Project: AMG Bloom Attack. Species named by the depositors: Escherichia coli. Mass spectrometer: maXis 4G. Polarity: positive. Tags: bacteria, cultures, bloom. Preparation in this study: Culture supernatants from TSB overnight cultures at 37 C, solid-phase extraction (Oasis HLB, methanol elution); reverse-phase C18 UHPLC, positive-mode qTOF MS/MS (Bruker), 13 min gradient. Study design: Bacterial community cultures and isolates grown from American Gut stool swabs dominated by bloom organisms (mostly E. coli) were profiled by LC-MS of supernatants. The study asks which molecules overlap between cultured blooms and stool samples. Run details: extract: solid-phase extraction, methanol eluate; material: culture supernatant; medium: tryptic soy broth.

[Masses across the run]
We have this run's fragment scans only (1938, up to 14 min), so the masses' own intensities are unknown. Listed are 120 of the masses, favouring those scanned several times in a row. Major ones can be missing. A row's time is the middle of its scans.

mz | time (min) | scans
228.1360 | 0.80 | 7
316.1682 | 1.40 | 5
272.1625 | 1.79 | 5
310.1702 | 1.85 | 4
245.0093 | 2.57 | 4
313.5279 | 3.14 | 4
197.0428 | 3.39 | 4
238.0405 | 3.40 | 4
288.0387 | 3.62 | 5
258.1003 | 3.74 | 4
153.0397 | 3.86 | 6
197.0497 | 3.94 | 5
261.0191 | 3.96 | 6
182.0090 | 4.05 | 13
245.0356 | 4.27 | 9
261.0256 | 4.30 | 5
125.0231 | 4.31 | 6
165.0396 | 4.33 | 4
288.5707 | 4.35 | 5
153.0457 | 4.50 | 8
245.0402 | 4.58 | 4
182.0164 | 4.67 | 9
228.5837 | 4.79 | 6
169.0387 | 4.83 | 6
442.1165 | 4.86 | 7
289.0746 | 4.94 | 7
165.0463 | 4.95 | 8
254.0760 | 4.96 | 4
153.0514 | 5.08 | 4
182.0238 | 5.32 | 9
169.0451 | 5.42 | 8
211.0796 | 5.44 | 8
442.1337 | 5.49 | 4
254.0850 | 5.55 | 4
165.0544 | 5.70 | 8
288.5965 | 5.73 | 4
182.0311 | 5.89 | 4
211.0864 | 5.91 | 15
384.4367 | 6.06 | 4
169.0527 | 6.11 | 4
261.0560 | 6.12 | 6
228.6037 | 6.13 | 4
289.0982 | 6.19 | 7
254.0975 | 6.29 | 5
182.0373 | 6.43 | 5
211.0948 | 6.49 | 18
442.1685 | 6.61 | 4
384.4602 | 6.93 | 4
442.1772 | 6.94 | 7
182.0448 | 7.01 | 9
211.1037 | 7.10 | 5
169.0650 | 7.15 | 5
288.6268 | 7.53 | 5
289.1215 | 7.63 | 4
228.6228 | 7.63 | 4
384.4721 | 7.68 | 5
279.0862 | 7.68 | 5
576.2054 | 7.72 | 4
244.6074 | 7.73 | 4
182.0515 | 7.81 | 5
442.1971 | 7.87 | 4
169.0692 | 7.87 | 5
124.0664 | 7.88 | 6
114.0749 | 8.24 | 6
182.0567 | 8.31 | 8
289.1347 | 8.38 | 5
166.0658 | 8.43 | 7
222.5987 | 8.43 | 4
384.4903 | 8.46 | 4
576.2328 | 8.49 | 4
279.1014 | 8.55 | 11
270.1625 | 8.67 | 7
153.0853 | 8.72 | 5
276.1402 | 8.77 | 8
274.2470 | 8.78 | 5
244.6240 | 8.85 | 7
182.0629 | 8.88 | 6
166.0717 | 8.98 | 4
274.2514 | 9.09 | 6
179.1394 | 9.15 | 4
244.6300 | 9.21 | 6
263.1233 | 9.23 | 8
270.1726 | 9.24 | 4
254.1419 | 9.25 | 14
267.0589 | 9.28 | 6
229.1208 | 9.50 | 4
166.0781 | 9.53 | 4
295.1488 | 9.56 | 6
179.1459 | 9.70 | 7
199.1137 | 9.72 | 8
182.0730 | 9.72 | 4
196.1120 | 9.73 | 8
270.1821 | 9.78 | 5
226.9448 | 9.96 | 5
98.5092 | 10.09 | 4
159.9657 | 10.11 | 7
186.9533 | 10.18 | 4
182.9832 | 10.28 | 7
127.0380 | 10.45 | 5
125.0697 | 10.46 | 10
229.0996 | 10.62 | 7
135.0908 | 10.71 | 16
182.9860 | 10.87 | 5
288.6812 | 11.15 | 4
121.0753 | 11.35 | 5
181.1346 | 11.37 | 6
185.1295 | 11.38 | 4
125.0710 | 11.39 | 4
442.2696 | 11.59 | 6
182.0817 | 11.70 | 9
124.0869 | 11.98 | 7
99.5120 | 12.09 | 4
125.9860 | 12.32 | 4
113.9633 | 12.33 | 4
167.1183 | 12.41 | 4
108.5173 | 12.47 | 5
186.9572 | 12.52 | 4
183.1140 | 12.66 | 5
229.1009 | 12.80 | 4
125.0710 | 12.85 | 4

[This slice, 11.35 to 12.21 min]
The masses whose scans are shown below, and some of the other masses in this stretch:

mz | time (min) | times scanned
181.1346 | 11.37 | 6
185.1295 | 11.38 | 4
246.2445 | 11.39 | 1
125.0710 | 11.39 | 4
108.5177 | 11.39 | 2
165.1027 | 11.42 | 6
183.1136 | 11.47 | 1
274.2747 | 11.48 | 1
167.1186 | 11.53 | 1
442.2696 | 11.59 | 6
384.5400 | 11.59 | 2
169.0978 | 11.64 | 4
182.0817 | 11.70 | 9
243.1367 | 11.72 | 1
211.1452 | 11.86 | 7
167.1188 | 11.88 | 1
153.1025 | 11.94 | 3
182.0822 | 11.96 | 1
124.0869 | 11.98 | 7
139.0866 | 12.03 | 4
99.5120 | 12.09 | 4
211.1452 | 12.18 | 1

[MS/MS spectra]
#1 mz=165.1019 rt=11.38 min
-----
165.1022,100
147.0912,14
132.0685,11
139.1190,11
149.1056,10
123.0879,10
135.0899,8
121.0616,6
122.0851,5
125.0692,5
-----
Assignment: Likely formula C9H12N2O ([M+H]+, ion C9H13N2O+).

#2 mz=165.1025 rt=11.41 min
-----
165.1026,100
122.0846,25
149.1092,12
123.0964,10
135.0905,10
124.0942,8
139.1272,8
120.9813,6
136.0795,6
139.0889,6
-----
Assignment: Ion formula probably C9H13N2O+.

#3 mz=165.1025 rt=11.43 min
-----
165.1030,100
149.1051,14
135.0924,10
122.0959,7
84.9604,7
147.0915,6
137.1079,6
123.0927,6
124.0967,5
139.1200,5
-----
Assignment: Ion formula probably C9H13N2O+. This scan alone may not settle the call.

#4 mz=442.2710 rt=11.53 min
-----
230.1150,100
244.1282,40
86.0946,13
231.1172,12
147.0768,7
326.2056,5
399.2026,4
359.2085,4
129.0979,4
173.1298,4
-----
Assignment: Likely formula C20H35N5O6 ([M+H]+, ion C20H36N5O6+).
Annotated peaks: m/z 86.0946 C5H12N+ | m/z 147.0768 C5H11N2O3+ | m/z 244.1282 C10H18N3O4+ | m/z 359.2085 C19H27N4O3+
Ranked candidates for C20H35N5O6 [M+H]+: CCC(C)C(N)C(=O)NC(C(=O)N1CCCC1C(=O)NC(CC(N)=O)C(=O)O)C(C)C (in silico), p=8% | CC(C)CC(N)C(=O)NC(C(=O)N1CCCC1C(=O)NC(CC(N)=O)C(=O)O)C(C)C (in silico), p=4% | none of these, p=88%

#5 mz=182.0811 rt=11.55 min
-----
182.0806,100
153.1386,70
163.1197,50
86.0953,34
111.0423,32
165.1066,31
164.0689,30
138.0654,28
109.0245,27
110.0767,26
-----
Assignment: Ion formula probably C9H12NO3+.

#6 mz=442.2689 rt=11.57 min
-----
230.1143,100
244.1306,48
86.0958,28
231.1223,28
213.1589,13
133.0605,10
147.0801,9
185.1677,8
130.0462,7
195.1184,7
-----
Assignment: Likely formula C20H35N5O6 ([M+H]+, ion C20H36N5O6+).
Annotated peaks: m/z 86.0958 C5H12N+ | m/z 133.0605 C4H9N2O3+ | m/z 147.0801 C10H11O+ | m/z 195.1184 C15H15+ | m/z 213.1589 C11H21N2O2+
Ranked candidates for C20H35N5O6 [M+H]+: CCC(C)C(N)C(=O)NC(C(=O)N1CCCC1C(=O)NC(CC(N)=O)C(=O)O)C(C)C (in silico), p=8% | CC(C)CC(N)C(=O)NC(C(=O)N1CCCC1C(=O)NC(CC(N)=O)C(=O)O)C(C)C (in silico), p=4% | none of these, p=88%

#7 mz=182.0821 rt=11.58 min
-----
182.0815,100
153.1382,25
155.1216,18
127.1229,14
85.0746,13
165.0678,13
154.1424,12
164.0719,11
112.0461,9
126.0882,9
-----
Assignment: Ion formula probably C9H12NO3+. This scan alone may not settle the call.

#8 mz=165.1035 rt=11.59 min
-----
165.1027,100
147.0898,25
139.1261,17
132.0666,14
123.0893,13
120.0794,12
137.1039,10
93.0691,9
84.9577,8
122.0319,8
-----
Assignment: Ion formula probably C9H13N2O+. This scan alone may not settle the call.

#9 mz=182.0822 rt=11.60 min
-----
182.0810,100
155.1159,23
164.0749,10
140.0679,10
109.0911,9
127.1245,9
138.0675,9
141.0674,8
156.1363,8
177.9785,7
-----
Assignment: Ion formula probably C9H12NO3+.

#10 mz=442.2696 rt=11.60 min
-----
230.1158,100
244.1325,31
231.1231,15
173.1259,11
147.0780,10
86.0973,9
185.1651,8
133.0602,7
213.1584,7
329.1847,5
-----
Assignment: Likely formula C20H35N5O6 ([M+H]+, ion C20H36N5O6+).
Annotated peaks: m/z 86.0973 C5H12N+ | m/z 133.0602 C4H9N2O3+ | m/z 185.1651 C10H21N2O+ | m/z 213.1584 C11H21N2O2+ | m/z 230.1158 C14H16NO2+ | m/z 329.1847 C19H25N2O3+
Ranked candidates for C20H35N5O6 [M+H]+: CCC(C)C(N)C(=O)NC(C(=O)N1CCCC1C(=O)NC(CC(N)=O)C(=O)O)C(C)C (in silico), p=8% | CC(C)CC(N)C(=O)NC(C(=O)N1CCCC1C(=O)NC(CC(N)=O)C(=O)O)C(C)C (in silico), p=4% | none of these, p=88%

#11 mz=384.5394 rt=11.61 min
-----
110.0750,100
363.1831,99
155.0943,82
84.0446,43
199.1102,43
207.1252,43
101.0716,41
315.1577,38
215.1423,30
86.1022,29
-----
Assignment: Small ions: 101.0716 C4H9N2O+, 84.0446 C4H6NO+. Commonly read as 84.0446 (glutamate or glutamine fragment), though other structures fit. No confident formula. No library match.

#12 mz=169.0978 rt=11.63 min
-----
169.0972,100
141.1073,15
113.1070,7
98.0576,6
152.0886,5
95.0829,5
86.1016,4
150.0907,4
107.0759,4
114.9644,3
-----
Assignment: The ion is C8H13N2O2+. This scan alone may not settle the call.

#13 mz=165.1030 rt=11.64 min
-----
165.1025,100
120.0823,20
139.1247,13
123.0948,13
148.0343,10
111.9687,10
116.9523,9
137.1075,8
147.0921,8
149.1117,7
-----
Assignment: Ion formula probably C9H13N2O+. This scan alone may not settle the call.

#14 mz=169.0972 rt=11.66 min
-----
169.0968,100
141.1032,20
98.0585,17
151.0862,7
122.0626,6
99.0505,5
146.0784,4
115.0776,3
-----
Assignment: Likely formula C8H12N2O2 ([M+H]+, ion C8H13N2O2+).
Annotated peaks: m/z 98.0585 C5H8NO+ (loss of C3H5NO) | m/z 141.1032 C7H13N2O+ (loss of CO) | m/z 151.0862 C8H11N2O+ (loss of H2O) | m/z 169.0968 precursor
Ranked candidates for C8H12N2O2 [M+H]+: Cyclo(-Ala-Pro), CC1N=C(O)C2CCCN2C1=O, p=22% | none of these, p=78%

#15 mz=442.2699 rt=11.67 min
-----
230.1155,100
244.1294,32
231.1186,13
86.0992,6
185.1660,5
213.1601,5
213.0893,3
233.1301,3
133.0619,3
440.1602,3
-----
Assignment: Likely formula C20H35N5O6 ([M+H]+, ion C20H36N5O6+).
Annotated peaks: m/z 185.1660 C10H21N2O+ | m/z 213.1601 C11H21N2O2+ | m/z 244.1294 C10H18N3O4+
Ranked candidates for C20H35N5O6 [M+H]+: CCC(C)C(N)C(=O)NC(C(=O)N1CCCC1C(=O)NC(CC(N)=O)C(=O)O)C(C)C (in silico), p=8% | CC(C)CC(N)C(=O)NC(C(=O)N1CCCC1C(=O)NC(CC(N)=O)C(=O)O)C(C)C (in silico), p=4% | none of these, p=88%

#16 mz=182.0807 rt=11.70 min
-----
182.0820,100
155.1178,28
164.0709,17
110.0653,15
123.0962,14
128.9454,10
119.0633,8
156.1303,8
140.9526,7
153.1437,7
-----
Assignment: Ion formula probably C9H12NO3+. This scan alone may not settle the call.

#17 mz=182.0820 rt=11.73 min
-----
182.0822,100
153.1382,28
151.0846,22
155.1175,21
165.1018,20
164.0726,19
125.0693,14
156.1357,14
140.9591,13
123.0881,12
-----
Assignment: Ion formula probably C9H12NO3+. This scan alone may not settle the call.

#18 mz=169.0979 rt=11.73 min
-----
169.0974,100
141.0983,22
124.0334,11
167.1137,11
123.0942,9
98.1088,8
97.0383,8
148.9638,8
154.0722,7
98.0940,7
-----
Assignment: The ion is C8H13N2O2+. This scan alone may not settle the call.

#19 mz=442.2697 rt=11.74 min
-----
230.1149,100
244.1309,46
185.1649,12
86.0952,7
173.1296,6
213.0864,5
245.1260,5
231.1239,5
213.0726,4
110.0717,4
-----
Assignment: Likely formula C20H35N5O6 ([M+H]+, ion C20H36N5O6+).
Annotated peaks: m/z 86.0952 C5H12N+ | m/z 173.1296 C8H17N2O2+ | m/z 185.1649 C10H21N2O+ | m/z 213.0864 C9H13N2O4+
Ranked candidates for C20H35N5O6 [M+H]+: CCC(C)C(N)C(=O)NC(C(=O)N1CCCC1C(=O)NC(CC(N)=O)C(=O)O)C(C)C (in silico), p=8% | CC(C)CC(N)C(=O)NC(C(=O)N1CCCC1C(=O)NC(CC(N)=O)C(=O)O)C(C)C (in silico), p=4% | none of these, p=88%

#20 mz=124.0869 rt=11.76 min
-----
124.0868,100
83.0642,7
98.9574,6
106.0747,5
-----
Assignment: The ion is C6H10N3+. This scan alone may not settle the call.

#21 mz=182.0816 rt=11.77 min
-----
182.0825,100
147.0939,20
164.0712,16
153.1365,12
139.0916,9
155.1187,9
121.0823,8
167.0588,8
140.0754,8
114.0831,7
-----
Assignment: Ion formula probably C9H12NO3+.

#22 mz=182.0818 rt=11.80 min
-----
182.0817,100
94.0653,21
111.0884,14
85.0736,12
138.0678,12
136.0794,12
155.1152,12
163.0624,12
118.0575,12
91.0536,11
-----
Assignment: Likely formula C9H11NO3 ([M+H]+, ion C9H12NO3+).

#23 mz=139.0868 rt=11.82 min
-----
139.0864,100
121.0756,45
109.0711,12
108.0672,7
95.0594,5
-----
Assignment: Ion formula probably C7H11N2O+.
Annotated peaks: m/z 95.0594 C5H7N2+ (loss of C2H4O) | m/z 121.0756 C7H9N2+ (loss of H2O) | m/z 139.0864 precursor

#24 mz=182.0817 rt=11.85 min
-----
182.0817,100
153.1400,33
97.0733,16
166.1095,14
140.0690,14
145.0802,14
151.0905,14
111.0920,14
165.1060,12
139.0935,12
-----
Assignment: Ion formula probably C9H12NO3+.

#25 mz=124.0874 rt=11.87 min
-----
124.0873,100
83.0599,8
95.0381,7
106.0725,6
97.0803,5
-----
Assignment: Ion formula probably C6H10N3+.

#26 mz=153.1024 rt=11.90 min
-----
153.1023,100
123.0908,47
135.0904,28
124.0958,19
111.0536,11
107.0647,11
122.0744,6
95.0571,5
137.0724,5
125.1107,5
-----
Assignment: Likely formula C8H12N2O ([M+H]+, ion C8H13N2O+). This scan alone may not settle the call.
Annotated peaks: m/z 111.0536 C5H7N2O+ (loss of C3H6) | m/z 123.0908 C7H11N2+ (loss of CH2O) | m/z 135.0904 C8H11N2+ (loss of H2O) | m/z 153.1023 precursor

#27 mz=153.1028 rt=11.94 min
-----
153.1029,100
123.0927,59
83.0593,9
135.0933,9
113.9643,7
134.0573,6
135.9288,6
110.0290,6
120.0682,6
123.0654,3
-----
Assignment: Ion formula probably C8H13N2O+.
Annotated peaks: m/z 83.0593 C4H7N2+ (loss of C4H6O) | m/z 123.0927 C7H11N2+ (loss of CH2O) | m/z 153.1029 precursor
Ranked candidates for C8H12N2O [M+H]+: CCc1cnc(CCO)cn1 (in silico), p=10% | none of these, p=90%

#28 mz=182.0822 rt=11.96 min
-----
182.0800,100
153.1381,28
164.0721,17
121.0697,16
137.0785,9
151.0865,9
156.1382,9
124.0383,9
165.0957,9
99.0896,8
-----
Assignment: Ion formula probably C9H12NO3+. This scan alone may not settle the call.

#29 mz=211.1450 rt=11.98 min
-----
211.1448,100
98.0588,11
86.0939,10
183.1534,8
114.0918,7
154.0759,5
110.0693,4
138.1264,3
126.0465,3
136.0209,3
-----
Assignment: [M+H]+ of C11H18N2O2; a weak lead is Cyclo(proline-leucine), CC(C)CC1NC(=O)C2CCCN2C1=O or something close to it.

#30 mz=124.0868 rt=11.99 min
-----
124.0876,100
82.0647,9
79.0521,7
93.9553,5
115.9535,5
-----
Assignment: Likely formula C6H9N3 ([M+H]+, ion C6H10N3+).

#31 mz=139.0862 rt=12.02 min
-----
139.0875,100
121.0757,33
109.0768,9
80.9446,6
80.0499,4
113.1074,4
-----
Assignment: Likely formula C7H10N2O ([M+H]+, ion C7H11N2O+).
Annotated peaks: m/z 80.0499 C5H6N+ (loss of C2H5NO) | m/z 109.0768 C6H9N2+ (loss of CH2O) | m/z 121.0757 C7H9N2+ (loss of H2O) | m/z 139.0875 precursor
Ranked candidates for C7H10N2O [M+H]+: CCc1cncc(CO)n1 (in silico), p=7% | (5-cyclopropyl-1H-imidazol-2-yl)methanol, OCc1ncc(C2CC2)[nH]1, p=6% | 3-cyclopropyl-4,5-dihydro-1H-pyrazole-5-carbaldehyde, O=CC1CC(C2CC2)=NN1, p=4% | none of these, p=83%

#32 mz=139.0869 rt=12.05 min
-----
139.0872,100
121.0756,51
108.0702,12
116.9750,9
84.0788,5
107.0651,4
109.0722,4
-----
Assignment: Likely formula C7H10N2O ([M+H]+, ion C7H11N2O+). This scan alone may not settle the call.
Annotated peaks: m/z 121.0756 C7H9N2+ (loss of H2O) | m/z 139.0872 precursor
Ranked candidates for C7H10N2O [M+H]+: 2-(3-methylpyrazin-2-yl)ethanol, Cc1nccnc1CCO, p=27% | 2-(6-methylpyrazin-2-yl)ethanol, Cc1cncc(CCO)n1, p=19% | 2-(5-methylpyrazin-2-yl)ethanol, Cc1cnc(CCO)cn1, p=4% | 3-(2-methyl-1H-imidazol-5-yl)prop-2-en-1-ol, Cc1ncc(C=CCO)[nH]1, p=3% | none of these, p=47%

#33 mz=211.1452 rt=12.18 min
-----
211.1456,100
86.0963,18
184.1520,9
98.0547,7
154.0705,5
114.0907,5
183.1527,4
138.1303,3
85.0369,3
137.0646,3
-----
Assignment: Ion formula probably C11H19N2O2+.

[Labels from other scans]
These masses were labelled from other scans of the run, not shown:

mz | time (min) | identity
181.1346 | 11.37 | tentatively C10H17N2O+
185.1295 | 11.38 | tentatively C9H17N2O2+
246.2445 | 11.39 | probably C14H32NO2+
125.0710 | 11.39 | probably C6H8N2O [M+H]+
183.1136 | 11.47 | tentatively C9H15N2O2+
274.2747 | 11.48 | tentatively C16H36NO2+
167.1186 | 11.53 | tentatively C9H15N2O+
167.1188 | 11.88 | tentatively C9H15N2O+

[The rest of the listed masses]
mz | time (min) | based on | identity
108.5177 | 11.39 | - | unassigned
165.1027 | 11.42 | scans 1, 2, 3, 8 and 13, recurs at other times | probably C9H12N2O [M+H]+ (perhaps background, or a peak's tail)
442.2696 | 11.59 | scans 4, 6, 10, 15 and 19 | probably C20H35N5O6 [M+H]+
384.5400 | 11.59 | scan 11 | unassigned
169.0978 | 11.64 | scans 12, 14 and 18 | probably C8H12N2O2 [M+H]+
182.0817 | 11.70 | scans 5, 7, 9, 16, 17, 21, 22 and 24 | probably C9H11NO3 [M+H]+
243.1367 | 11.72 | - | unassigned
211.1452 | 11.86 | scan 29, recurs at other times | tentatively Cyclo(proline-leucine) or an isomer, C11H18N2O2 [M+H]+ (perhaps background, or a peak's tail)
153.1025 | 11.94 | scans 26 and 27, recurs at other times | probably C8H12N2O [M+H]+ (perhaps background, or a peak's tail)
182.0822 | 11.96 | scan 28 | tentatively C9H12NO3+
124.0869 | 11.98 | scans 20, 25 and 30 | probably C6H9N3 [M+H]+
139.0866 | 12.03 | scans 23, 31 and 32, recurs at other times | probably C7H10N2O [M+H]+ (perhaps background, or a peak's tail)
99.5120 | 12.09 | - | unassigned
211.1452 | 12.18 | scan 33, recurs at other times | tentatively C11H19N2O2+ (perhaps background, or a peak's tail)